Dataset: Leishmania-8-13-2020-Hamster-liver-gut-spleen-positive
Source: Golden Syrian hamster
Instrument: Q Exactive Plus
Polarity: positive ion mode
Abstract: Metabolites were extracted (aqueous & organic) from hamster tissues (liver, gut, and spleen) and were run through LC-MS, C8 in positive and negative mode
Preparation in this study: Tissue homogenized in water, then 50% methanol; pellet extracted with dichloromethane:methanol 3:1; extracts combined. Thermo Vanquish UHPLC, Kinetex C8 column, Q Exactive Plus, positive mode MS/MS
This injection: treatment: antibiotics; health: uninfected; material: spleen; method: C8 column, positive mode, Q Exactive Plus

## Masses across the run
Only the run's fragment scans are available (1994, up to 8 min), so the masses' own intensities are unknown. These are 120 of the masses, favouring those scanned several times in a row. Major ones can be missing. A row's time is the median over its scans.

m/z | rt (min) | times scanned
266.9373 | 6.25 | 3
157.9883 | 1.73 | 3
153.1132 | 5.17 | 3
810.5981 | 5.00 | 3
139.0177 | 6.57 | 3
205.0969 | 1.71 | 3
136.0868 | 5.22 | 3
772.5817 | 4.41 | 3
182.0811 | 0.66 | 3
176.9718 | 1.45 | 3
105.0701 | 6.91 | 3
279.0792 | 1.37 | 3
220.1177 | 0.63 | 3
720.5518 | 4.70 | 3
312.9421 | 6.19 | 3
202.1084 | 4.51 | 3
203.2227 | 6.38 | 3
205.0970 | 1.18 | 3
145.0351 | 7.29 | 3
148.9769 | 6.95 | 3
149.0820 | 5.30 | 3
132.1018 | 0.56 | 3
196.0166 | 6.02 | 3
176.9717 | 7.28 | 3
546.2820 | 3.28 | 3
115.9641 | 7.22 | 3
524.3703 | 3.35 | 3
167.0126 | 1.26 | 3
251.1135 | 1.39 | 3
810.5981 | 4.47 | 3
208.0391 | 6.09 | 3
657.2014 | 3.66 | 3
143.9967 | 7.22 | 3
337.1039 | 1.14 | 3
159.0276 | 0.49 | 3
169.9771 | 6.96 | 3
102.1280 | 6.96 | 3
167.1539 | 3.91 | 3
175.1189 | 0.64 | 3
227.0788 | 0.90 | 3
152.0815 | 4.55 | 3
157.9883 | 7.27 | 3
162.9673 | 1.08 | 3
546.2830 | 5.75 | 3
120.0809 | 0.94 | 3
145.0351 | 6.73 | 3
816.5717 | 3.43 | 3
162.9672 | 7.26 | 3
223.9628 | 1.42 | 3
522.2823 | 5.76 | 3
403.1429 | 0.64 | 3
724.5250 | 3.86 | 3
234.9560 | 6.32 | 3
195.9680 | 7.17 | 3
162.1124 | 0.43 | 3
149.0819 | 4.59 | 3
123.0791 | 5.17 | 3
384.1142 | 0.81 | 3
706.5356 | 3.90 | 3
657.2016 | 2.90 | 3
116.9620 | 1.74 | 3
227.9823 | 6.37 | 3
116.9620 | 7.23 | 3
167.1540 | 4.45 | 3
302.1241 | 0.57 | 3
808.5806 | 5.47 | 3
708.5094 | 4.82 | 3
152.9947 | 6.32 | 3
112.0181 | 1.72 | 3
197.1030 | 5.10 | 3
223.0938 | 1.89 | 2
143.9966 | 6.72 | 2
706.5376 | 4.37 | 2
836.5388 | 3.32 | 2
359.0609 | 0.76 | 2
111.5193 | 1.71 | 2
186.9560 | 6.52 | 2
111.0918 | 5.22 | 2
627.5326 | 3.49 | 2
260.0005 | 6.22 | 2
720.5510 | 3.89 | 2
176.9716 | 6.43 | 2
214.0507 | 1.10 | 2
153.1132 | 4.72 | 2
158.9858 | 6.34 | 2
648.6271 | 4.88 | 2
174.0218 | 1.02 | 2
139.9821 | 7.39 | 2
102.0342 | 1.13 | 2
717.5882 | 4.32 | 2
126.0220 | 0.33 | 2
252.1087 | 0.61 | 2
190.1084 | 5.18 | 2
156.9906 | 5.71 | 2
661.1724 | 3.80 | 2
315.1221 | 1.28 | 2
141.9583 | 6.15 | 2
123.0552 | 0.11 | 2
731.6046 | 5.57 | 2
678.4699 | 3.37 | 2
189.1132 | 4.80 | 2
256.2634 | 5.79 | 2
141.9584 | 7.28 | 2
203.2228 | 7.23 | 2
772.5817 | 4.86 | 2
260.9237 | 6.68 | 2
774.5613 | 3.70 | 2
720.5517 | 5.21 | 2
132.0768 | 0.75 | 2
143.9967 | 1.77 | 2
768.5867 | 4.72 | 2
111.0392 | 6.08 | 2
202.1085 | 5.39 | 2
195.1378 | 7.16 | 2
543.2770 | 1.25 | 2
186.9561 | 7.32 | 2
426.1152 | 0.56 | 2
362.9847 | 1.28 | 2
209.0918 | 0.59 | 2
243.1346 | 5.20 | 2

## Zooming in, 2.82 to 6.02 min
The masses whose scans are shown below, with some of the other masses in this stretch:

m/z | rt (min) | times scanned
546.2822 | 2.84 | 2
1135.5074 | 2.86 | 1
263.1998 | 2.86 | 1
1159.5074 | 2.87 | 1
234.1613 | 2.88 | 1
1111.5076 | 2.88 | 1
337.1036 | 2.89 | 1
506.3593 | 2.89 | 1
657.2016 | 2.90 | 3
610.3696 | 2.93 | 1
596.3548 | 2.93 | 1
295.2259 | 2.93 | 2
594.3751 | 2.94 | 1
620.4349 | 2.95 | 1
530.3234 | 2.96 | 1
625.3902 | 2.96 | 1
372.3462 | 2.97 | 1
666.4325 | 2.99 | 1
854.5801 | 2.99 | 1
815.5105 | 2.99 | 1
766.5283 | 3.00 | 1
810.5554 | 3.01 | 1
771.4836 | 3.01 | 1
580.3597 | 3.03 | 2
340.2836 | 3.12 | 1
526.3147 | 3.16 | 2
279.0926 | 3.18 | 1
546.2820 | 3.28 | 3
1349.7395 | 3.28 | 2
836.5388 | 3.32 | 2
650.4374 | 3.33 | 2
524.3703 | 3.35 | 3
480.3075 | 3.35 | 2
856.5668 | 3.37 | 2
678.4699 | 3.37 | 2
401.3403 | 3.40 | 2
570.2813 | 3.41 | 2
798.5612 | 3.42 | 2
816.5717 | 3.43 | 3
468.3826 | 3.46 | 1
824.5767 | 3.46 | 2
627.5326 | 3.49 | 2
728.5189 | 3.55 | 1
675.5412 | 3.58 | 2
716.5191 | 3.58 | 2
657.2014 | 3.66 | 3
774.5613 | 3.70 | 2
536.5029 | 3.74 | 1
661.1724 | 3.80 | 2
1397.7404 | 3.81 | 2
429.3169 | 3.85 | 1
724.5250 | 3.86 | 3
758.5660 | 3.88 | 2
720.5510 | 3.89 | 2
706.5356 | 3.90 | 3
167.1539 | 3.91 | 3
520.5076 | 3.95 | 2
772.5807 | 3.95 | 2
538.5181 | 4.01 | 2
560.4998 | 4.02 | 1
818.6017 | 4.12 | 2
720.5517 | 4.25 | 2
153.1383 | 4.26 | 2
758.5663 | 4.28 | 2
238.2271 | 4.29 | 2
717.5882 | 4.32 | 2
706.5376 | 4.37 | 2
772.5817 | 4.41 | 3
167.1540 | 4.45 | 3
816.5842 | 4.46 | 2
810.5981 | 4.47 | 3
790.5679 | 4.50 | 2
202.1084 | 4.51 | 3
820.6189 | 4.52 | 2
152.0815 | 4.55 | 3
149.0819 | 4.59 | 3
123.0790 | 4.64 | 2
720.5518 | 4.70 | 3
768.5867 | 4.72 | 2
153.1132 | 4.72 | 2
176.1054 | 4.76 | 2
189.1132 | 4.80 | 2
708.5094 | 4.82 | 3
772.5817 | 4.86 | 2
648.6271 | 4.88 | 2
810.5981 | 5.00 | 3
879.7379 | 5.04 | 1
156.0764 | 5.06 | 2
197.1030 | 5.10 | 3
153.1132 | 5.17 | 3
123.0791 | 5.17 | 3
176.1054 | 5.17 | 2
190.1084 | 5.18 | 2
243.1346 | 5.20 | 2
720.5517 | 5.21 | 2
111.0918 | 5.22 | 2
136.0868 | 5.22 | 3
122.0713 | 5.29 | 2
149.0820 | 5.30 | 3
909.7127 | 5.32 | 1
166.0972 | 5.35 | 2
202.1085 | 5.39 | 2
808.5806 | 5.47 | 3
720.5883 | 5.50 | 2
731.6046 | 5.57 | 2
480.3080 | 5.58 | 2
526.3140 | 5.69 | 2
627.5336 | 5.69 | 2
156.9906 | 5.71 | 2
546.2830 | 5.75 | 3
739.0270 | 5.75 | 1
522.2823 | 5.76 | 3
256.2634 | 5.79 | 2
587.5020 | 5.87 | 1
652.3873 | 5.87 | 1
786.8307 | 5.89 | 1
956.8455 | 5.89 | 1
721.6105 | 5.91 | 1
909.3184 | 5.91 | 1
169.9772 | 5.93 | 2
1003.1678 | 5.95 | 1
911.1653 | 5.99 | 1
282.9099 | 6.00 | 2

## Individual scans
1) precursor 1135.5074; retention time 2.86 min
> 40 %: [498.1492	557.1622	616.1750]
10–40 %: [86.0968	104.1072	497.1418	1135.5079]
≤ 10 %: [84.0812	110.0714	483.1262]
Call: Fragments with one fitting formula: 104.1072 C5H14NO+, 86.0968 C5H12N+.

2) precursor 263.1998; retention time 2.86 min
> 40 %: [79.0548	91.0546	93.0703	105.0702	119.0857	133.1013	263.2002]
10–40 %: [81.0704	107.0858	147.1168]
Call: A weak lead: FA 17:3;O, C17H28O3, [M+H-H2O]+.
Peaks: 79.0548 C6H7+ | 81.0704 C6H9+ | 91.0546 C7H7+ | 93.0703 C7H9+ | 105.0702 C8H9+ | 107.0858 C8H11+ | 119.0857 C9H11+ | 133.1013 C10H13+ | 147.1168 C11H15+ | 263.2002 C17H27O2+ (precursor)

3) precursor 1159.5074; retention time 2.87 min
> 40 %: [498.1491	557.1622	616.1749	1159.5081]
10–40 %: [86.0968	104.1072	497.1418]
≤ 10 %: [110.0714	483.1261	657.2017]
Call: Fragments with one fitting formula: 104.1072 C5H14NO+, 86.0968 C5H12N+.

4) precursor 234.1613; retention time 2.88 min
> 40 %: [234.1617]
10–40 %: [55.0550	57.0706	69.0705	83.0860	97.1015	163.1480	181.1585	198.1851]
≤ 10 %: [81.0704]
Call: Ion formula probably C12H25ClNO+.
Peaks: 55.0550 C4H7+ | 57.0706 C4H9+ | 69.0705 C5H9+ | 81.0704 C6H9+ | 83.0860 C6H11+ | 97.1015 C7H13+ | 198.1851 C12H24NO+ | 234.1617 C12H25ClNO+ (precursor)
Possible structures for C12H24ClNO [M+H]+ (probability): 37% 12-chlorododecanamide, NC(=O)CCCCCCCCCCCCl | 63% other

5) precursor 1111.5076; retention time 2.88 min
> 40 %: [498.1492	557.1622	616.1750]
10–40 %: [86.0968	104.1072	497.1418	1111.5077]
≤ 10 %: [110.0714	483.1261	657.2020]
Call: Fragments with one fitting formula: 104.1072 C5H14NO+, 86.0968 C5H12N+.

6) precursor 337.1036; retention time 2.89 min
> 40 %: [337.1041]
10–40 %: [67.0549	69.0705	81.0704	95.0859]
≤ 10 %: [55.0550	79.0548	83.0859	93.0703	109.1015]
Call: Likely formula C18H18O5 ([M+Na]+, ion C18H18NaO5+).
Peaks: 55.0550 C4H7+ | 67.0549 C5H7+ | 69.0705 C5H9+ | 79.0548 C6H7+ | 81.0704 C6H9+ | 83.0859 C6H11+ | 93.0703 C7H9+ | 95.0859 C7H11+ | 109.1015 C8H13+ | 337.1041 C18H18NaO5+ (precursor)

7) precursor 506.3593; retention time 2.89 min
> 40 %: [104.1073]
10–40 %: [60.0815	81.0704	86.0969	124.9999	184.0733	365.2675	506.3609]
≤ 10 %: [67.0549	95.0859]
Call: Likely the lipid LPC O-18:2 (C26H52NO6P, [M+H]+).
Peaks: 60.0815 C3H10N+ | 67.0549 C5H7+ | 81.0704 C6H9+ | 86.0969 C5H12N+ | 95.0859 C7H11+ | 104.1073 C5H14NO+ | 124.9999 C2H6O4P+ | 184.0733 C5H15NO4P+ | 506.3609 C26H53NO6P+ (precursor)

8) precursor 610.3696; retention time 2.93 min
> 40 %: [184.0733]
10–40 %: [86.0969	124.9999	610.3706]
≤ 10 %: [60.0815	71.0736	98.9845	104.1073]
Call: A weak lead: PC 21:1;O2, C29H56NO10P, [M+H]+.
Peaks: 60.0815 C3H10N+ | 86.0969 C5H12N+ | 124.9999 C2H6O4P+ | 184.0733 C5H15NO4P+ | 610.3706 C29H57NO10P+ (precursor)

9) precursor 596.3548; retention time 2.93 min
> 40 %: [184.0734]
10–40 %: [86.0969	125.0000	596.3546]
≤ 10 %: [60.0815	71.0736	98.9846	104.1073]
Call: Likely the lipid PC 20:1;O2 (C28H54NO10P, [M+H]+).
Peaks: 60.0815 C3H10N+ | 86.0969 C5H12N+ | 125.0000 C2H6O4P+ | 184.0734 C5H15NO4P+ | 596.3546 C28H55NO10P+ (precursor)

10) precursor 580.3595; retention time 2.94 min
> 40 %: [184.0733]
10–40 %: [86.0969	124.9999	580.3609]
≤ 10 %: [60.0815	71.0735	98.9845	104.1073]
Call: Likely formula C28H54NO9P ([M+H]+, ion C28H55NO9P+). Likely class: Glycerophospholipids.
Peaks: 60.0815 C3H10N+ | 86.0969 C5H12N+ | 124.9999 C2H6O4P+ | 184.0733 C5H15NO4P+ | 580.3609 C28H55NO9P+ (precursor)

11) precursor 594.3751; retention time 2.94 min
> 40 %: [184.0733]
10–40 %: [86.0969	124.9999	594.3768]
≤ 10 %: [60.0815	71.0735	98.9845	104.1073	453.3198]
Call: Likely the lipid PC 21:1;O (C29H57NO9P, [M]+).
Peaks: 60.0815 C3H10N+ | 86.0969 C5H12N+ | 124.9999 C2H6O4P+ | 184.0733 C5H15NO4P+ | 594.3768 C29H57NO9P+ (precursor)

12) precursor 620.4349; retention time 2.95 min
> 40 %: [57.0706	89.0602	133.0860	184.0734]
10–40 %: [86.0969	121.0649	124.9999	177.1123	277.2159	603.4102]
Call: Precursor loses NH3 to 603.4102. Fragments with one fitting formula: 89.0602 C4H9O2+, 86.0969 C5H12N+, 57.0706 C4H9+.

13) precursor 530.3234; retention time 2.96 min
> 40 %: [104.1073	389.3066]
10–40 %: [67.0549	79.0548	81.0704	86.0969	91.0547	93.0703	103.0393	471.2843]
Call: A weak lead: LPE 22:4, C27H48NO7P, [M+H]+.
Peaks: 67.0549 C5H7+ | 79.0548 C6H7+ | 81.0704 C6H9+ | 86.0969 C5H12N+ | 91.0547 C7H7+ | 93.0703 C7H9+ | 103.0393 C4H7O3+ | 104.1073 C5H14NO+ | 389.3066 C25H41O3+

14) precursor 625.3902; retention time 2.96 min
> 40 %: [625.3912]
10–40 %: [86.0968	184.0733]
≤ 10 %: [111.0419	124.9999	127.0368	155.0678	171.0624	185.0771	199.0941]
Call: Fragments with one fitting formula: 86.0968 C5H12N+.

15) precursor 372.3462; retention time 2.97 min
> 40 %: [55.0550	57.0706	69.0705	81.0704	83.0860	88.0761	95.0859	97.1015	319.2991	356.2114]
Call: Ion formula C22H46NO3+; adduct and structure open.
Peaks: 55.0550 C4H7+ | 57.0706 C4H9+ | 69.0705 C5H9+ | 81.0704 C6H9+ | 83.0860 C6H11+ | 95.0859 C7H11+ | 97.1015 C7H13+ | 319.2991 C22H39O+

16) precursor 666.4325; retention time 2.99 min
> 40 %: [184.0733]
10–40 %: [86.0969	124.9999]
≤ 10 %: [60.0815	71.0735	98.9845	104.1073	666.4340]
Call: A weak lead: PC 25:1;O2, C33H64NO10P, [M+H]+.
Peaks: 60.0815 C3H10N+ | 86.0969 C5H12N+ | 124.9999 C2H6O4P+ | 184.0733 C5H15NO4P+ | 666.4340 C33H65NO10P+ (precursor)

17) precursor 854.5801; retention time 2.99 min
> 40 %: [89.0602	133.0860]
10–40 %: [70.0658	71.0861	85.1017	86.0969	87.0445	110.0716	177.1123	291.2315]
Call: Ion formula probably C43H84NO15+.
Peaks: 71.0861 C5H11+ | 85.1017 C6H13+ | 87.0445 C4H7O2+ | 89.0602 C4H9O2+ | 133.0860 C6H13O3+ | 177.1123 C8H17O4+ | 291.2315 C19H31O2+

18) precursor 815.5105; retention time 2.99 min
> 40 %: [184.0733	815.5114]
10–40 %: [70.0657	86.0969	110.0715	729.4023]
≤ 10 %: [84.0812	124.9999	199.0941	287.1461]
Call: Fragments with one fitting formula: 110.0715 C5H8N3+, 86.0969 C5H12N+, 84.0812 C5H10N+, 70.0657 C4H8N+.

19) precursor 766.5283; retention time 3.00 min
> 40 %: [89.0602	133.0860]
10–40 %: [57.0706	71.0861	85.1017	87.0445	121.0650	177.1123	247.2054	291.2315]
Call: [M+NH4]+ of C39H72O13; a weak lead is CCCCCCCCCc1ccc(OCCOCCOCCOCCOCCOCCOCCOCCOCCOCCOCCOCCO)cc1 or something close to it.
Peaks: 57.0706 C4H9+ | 71.0861 C5H11+ | 85.1017 C6H13+ | 87.0445 C4H7O2+ | 89.0602 C4H9O2+ | 121.0650 C8H9O+ | 133.0860 C6H13O3+ | 177.1123 C8H17O4+ | 247.2054 C17H27O+ | 291.2315 C19H31O2+
Possible structures for C39H72O13 [M+NH4]+ (probability): 33% CCCCCCCCCc1ccc(OCCOCCOCCOCCOCCOCCOCCOCCOCCOCCOCCOCCO)cc1 | 4% CCCCCCC(C)(C)c1ccc(OCCOCCOCCOCCOCCOCCOCCOCCOCCOCCOCCOCCO)cc1 | 63% other

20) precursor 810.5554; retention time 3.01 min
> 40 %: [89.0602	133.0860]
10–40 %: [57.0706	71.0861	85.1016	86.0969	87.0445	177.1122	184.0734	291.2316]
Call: Ion formula probably C41H80NO14+.
Peaks: 57.0706 C4H9+ | 71.0861 C5H11+ | 85.1016 C6H13+ | 87.0445 C4H7O2+ | 89.0602 C4H9O2+ | 133.0860 C6H13O3+ | 177.1122 C8H17O4+ | 291.2316 C19H31O2+

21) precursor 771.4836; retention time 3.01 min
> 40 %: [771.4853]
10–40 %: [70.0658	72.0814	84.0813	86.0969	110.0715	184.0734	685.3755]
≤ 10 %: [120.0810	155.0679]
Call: Elutes with scan 19, and the two masses fit one molecule, C39H72O13, as [M+NH4]+ there and [M+Na]+ here. Without that clue: Fragments with one fitting formula: 120.0810 C8H10N+, 110.0715 C5H8N3+, 86.0969 C5H12N+, 84.0813 C5H10N+, 72.0814 C4H10N+, 70.0658 C4H8N+.

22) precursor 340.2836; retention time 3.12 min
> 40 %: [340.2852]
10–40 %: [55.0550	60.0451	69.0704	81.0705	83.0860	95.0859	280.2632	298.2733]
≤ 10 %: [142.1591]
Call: Ion formula C20H38NO3+; adduct and structure open.
Peaks: 55.0550 C4H7+ | 60.0451 C2H6NO+ | 69.0704 C5H9+ | 81.0705 C6H9+ | 83.0860 C6H11+ | 95.0859 C7H11+ | 142.1591 C9H20N+ | 280.2632 C18H34NO+ | 340.2852 C20H38NO3+ (precursor)

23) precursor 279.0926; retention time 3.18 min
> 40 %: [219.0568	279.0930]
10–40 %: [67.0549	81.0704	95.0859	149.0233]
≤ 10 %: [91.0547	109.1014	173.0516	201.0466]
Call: Ion formula probably C18H16OP+.

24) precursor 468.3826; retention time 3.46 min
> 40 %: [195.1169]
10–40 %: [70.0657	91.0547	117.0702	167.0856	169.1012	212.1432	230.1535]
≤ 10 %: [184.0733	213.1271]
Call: Ion formula probably C31H50NO2+.
Peaks: 70.0657 C4H8N+ | 91.0547 C7H7+ | 117.0702 C9H9+ | 167.0856 C13H11+ | 169.1012 C13H13+ | 195.1169 C15H15+ | 212.1432 C15H18N+ | 213.1271 C15H17O+ | 230.1535 C15H20NO+

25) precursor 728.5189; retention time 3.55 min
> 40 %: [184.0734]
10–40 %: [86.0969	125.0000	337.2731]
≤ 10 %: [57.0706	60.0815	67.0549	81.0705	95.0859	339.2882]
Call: Lipid: PC 32:3 (C40H74NO8P, [M+H]+). Only the total of carbons and double bonds is known.
Peaks: 57.0706 C4H9+ | 60.0815 C3H10N+ | 67.0549 C5H7+ | 81.0705 C6H9+ | 86.0969 C5H12N+ | 95.0859 C7H11+ | 125.0000 C2H6O4P+ | 184.0734 C5H15NO4P+ | 337.2731 C21H37O3+

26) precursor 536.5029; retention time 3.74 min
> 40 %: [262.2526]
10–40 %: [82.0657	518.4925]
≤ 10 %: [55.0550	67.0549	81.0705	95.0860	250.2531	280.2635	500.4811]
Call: Likely formula C34H65NO3 ([M+H]+, ion C34H66NO3+).
Peaks: 55.0550 C4H7+ | 67.0549 C5H7+ | 81.0705 C6H9+ | 82.0657 C5H8N+ | 95.0860 C7H11+ | 250.2531 C17H32N+ | 262.2526 C18H32N+ | 280.2635 C18H34NO+ | 518.4925 C34H64NO2+

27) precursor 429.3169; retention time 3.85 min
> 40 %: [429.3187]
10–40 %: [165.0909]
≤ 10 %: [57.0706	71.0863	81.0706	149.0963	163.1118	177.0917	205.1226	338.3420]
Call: Fragments with one fitting formula: 81.0706 C6H9+, 71.0863 C5H11+, 57.0706 C4H9+.

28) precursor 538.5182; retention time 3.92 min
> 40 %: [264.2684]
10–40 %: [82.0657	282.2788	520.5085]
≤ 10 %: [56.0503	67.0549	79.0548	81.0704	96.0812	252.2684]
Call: Fragments are those of a ceramide. Mass fits Cer 18:1;O2/16:0, C34H67NO3, as [M+H]+.
Peaks: 56.0503 C3H6N+ | 67.0549 C5H7+ | 82.0657 C5H8N+ | 252.2684 C17H34N+ | 264.2684 C18H34N+ | 282.2788 C18H36NO+ | 520.5085 C34H66NO2+

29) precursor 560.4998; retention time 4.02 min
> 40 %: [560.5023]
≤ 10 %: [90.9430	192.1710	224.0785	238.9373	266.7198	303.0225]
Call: Elutes with scan 28, and the two masses fit one molecule, C34H67NO3, as [M+H]+ there and [M+Na]+ here. The ion is then C34H67NNaO3+.

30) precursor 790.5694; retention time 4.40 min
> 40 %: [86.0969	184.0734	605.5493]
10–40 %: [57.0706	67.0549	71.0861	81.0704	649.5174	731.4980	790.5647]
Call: Ion formula C44H82NNaO7P+; adduct and structure open. Another ion of the same compound would help confirm this.
Peaks: 57.0706 C4H9+ | 67.0549 C5H7+ | 71.0861 C5H11+ | 81.0704 C6H9+ | 86.0969 C5H12N+ | 731.4980 C41H73NaO7P+

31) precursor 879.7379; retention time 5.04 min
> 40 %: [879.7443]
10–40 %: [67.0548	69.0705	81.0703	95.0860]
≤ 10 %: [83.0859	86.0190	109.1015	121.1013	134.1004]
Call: Likely formula C55H100O6 ([M+Na]+, ion C55H100NaO6+). Likely class: Glycerolipids. This scan alone may not settle the call.
Peaks: 67.0548 C5H7+ | 69.0705 C5H9+ | 81.0703 C6H9+ | 83.0859 C6H11+ | 95.0860 C7H11+ | 109.1015 C8H13+ | 121.1013 C9H13+ | 879.7443 C55H100NaO6+ (precursor)

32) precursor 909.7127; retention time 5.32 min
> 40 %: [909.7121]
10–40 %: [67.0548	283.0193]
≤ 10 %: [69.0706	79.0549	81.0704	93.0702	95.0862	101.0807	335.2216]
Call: Fragments with one fitting formula: 95.0862 C7H11+, 93.0702 C7H9+, 81.0704 C6H9+, 79.0549 C6H7+, 69.0706 C5H9+, 67.0548 C5H7+.

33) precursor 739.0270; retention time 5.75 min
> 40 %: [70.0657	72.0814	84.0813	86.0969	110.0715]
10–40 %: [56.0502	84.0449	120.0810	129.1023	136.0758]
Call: Fragments with one fitting formula: 120.0810 C8H10N+, 110.0715 C5H8N3+, 86.0969 C5H12N+, 84.0813 C5H10N+, 84.0449 C4H6NO+, 72.0814 C4H10N+, 70.0657 C4H8N+, 56.0502 C3H6N+.

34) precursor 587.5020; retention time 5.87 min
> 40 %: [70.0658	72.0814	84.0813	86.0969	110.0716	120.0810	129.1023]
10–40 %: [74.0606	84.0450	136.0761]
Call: Fragments with one fitting formula: 136.0761 C8H10NO+, 120.0810 C8H10N+, 110.0716 C5H8N3+, 86.0969 C5H12N+, 84.0813 C5H10N+, 84.0450 C4H6NO+, 74.0606 C3H8NO+, 72.0814 C4H10N+, 70.0658 C4H8N+.

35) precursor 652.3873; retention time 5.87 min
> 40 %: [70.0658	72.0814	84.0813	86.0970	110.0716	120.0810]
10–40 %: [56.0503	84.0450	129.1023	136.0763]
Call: Fragments with one fitting formula: 136.0763 C8H10NO+, 120.0810 C8H10N+, 110.0716 C5H8N3+, 86.0970 C5H12N+, 84.0813 C5H10N+, 84.0450 C4H6NO+, 72.0814 C4H10N+, 70.0658 C4H8N+, 56.0503 C3H6N+.

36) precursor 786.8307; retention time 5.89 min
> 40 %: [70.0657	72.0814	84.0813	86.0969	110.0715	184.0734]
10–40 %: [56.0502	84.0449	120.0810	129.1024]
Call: Fragments with one fitting formula: 120.0810 C8H10N+, 110.0715 C5H8N3+, 86.0969 C5H12N+, 84.0813 C5H10N+, 84.0449 C4H6NO+, 72.0814 C4H10N+, 70.0657 C4H8N+, 56.0502 C3H6N+.

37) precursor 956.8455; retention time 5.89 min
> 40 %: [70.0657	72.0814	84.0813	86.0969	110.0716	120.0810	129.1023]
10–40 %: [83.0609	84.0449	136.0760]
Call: Fragments with one fitting formula: 136.0760 C8H10NO+, 120.0810 C8H10N+, 110.0716 C5H8N3+, 86.0969 C5H12N+, 84.0813 C5H10N+, 84.0449 C4H6NO+, 83.0609 C4H7N2+, 72.0814 C4H10N+, 70.0657 C4H8N+.

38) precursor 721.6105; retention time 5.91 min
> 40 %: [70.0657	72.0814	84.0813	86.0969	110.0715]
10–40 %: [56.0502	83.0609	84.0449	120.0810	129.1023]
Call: Fragments with one fitting formula: 120.0810 C8H10N+, 110.0715 C5H8N3+, 86.0969 C5H12N+, 84.0813 C5H10N+, 84.0449 C4H6NO+, 83.0609 C4H7N2+, 72.0814 C4H10N+, 70.0657 C4H8N+, 56.0502 C3H6N+.

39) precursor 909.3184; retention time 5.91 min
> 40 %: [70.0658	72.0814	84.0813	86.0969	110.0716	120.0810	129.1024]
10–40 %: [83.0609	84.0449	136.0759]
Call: Fragments with one fitting formula: 120.0810 C8H10N+, 110.0716 C5H8N3+, 86.0969 C5H12N+, 84.0813 C5H10N+, 84.0449 C4H6NO+, 83.0609 C4H7N2+, 72.0814 C4H10N+, 70.0658 C4H8N+.

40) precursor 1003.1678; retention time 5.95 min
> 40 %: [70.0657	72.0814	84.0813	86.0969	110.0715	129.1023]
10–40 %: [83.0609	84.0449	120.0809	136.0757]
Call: Fragments with one fitting formula: 120.0809 C8H10N+, 110.0715 C5H8N3+, 86.0969 C5H12N+, 84.0813 C5H10N+, 84.0449 C4H6NO+, 83.0609 C4H7N2+, 72.0814 C4H10N+, 70.0657 C4H8N+.

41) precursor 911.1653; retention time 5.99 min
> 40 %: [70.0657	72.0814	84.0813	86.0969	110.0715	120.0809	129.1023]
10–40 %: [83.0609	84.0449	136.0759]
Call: Fragments with one fitting formula: 120.0809 C8H10N+, 110.0715 C5H8N3+, 86.0969 C5H12N+, 84.0813 C5H10N+, 84.0449 C4H6NO+, 83.0609 C4H7N2+, 72.0814 C4H10N+, 70.0657 C4H8N+.

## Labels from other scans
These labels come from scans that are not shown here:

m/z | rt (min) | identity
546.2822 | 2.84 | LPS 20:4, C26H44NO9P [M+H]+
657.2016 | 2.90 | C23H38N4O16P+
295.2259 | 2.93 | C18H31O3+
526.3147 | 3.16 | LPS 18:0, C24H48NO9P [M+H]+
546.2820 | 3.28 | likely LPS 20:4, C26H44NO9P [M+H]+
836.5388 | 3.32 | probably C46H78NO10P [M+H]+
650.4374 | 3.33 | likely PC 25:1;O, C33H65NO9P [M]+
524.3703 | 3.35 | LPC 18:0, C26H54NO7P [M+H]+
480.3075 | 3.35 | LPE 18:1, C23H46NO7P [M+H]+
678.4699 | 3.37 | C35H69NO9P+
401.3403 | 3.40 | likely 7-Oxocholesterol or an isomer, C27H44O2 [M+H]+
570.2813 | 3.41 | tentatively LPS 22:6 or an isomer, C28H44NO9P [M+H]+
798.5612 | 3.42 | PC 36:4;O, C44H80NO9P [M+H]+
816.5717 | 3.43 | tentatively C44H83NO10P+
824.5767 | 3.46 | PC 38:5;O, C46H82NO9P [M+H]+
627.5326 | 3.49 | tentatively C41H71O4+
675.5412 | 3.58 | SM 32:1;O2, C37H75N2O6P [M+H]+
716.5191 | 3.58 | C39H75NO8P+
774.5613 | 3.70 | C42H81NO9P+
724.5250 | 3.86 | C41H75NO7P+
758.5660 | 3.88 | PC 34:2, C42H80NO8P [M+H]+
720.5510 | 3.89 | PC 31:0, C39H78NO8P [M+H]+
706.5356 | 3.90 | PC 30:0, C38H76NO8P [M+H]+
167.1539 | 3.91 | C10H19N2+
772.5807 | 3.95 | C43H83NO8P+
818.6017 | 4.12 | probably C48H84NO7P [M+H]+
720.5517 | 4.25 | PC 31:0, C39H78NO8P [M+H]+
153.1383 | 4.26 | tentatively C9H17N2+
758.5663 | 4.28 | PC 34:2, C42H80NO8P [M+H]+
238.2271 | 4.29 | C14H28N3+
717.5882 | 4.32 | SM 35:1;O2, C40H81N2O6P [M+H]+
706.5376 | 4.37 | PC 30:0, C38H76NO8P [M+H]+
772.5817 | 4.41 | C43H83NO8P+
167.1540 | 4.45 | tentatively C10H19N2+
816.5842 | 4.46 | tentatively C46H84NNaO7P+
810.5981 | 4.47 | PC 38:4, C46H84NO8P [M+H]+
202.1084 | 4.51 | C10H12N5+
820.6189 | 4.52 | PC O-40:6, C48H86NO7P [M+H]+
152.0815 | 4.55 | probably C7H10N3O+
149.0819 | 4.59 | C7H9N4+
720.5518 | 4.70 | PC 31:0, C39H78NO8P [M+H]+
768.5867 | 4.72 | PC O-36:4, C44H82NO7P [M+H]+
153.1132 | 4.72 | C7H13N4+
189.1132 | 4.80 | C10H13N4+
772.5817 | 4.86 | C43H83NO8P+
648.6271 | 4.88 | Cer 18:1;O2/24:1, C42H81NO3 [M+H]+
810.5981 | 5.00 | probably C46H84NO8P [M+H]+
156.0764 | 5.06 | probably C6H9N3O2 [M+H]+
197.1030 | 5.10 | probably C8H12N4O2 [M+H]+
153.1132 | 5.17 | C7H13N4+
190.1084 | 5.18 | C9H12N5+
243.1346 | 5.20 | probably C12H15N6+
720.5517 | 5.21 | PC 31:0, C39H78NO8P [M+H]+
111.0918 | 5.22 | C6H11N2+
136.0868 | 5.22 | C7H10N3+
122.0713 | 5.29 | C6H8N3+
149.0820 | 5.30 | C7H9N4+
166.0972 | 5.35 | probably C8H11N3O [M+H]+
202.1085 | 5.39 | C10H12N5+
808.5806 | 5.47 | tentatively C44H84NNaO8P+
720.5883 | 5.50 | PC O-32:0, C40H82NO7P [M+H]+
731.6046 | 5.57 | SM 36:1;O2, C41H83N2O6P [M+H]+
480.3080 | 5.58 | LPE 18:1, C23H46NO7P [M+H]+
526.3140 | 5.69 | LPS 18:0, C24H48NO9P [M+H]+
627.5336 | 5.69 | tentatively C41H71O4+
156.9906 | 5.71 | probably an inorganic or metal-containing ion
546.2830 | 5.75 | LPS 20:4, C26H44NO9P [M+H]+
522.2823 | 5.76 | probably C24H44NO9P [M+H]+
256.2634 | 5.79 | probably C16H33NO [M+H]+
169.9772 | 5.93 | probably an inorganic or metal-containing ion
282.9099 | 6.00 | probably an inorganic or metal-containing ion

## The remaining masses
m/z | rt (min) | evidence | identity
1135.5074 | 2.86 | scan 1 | not assigned
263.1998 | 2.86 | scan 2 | tentatively FA 17:3;O, C17H28O3 [M+H-H2O]+
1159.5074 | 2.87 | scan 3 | not assigned
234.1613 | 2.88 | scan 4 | tentatively C12H25ClNO+
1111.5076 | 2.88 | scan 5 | not assigned
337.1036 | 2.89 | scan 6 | probably C18H18O5 [M+Na]+
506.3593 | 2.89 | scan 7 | likely LPC O-18:2, C26H52NO6P [M+H]+
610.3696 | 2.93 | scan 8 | tentatively PC 21:1;O2, C29H56NO10P [M+H]+
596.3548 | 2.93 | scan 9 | likely PC 20:1;O2, C28H54NO10P [M+H]+
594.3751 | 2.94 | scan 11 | likely PC 21:1;O, C29H57NO9P [M]+
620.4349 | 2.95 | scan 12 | not assigned
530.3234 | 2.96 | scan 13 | tentatively LPE 22:4, C27H48NO7P [M+H]+
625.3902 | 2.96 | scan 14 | not assigned
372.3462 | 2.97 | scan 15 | C22H46NO3+
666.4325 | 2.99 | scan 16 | tentatively PC 25:1;O2, C33H64NO10P [M+H]+
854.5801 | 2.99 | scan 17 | tentatively C43H84NO15+, in a PEG-type series, so probably a contaminant
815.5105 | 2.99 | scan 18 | not assigned
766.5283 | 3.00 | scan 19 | tentatively CCCCCCCCCc1ccc(OCCOCCOCCOCCOCCOCCOCCOCCOCCOCCOCCOCCO)cc1 or an isomer, C39H72O13 [M+NH4]+, usually a lab contaminant
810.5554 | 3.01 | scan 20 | tentatively C41H80NO14+, in a PEG-type series, so probably a contaminant
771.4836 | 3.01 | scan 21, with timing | probably [M+Na]+ of the molecule that gives 766.5283 (C39H72O13), usually a lab contaminant
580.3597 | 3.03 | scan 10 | probably C28H54NO9P [M+H]+
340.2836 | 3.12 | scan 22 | C20H38NO3+
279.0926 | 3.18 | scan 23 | tentatively C18H16OP+
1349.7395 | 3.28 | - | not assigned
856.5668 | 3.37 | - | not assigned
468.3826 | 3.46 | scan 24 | tentatively C31H50NO2+
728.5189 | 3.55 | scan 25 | PC 32:3, C40H74NO8P [M+H]+
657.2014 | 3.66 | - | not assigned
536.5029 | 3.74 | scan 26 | probably C34H65NO3 [M+H]+
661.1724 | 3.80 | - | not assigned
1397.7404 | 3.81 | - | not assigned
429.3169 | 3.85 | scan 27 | not assigned
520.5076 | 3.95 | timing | probably [M+H-H2O]+ of the molecule that gives 538.5181 (Cer 18:1;O2/16:0)
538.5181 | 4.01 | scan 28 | Cer 18:1;O2/16:0, C34H67NO3 [M+H]+
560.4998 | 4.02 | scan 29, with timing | probably [M+Na]+ of the molecule that gives 538.5181 (Cer 18:1;O2/16:0)
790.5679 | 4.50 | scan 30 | probably C44H82NNaO7P+
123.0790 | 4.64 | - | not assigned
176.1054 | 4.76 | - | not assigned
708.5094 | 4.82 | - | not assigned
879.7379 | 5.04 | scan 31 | probably C55H100O6 [M+Na]+
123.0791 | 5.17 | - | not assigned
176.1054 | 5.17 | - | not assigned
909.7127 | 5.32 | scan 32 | not assigned
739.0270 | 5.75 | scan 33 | not assigned
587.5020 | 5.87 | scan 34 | not assigned
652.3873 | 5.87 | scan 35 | not assigned
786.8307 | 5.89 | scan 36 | not assigned
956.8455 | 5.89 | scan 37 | not assigned
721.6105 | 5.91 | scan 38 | not assigned
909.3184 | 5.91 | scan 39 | not assigned
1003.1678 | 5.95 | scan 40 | not assigned
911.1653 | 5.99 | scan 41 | not assigned

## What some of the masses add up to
- At 3.00 min, 2 masses probably come from one molecule, tentatively CCCCCCCCCc1ccc(OCCOCCOCCOCCOCCOCCOCCOCCOCCOCCOCCOCCO)cc1 or an isomer (C39H72O13), usually a lab contaminant: 766.5283 [M+NH4]+ and 771.4836 [M+Na]+.
- At 4.01 min, 3 masses probably come from one molecule, Cer 18:1;O2/16:0 (C34H67NO3): 538.5181 [M+H]+, 560.4998 [M+Na]+ and 520.5076 [M+H-H2O]+.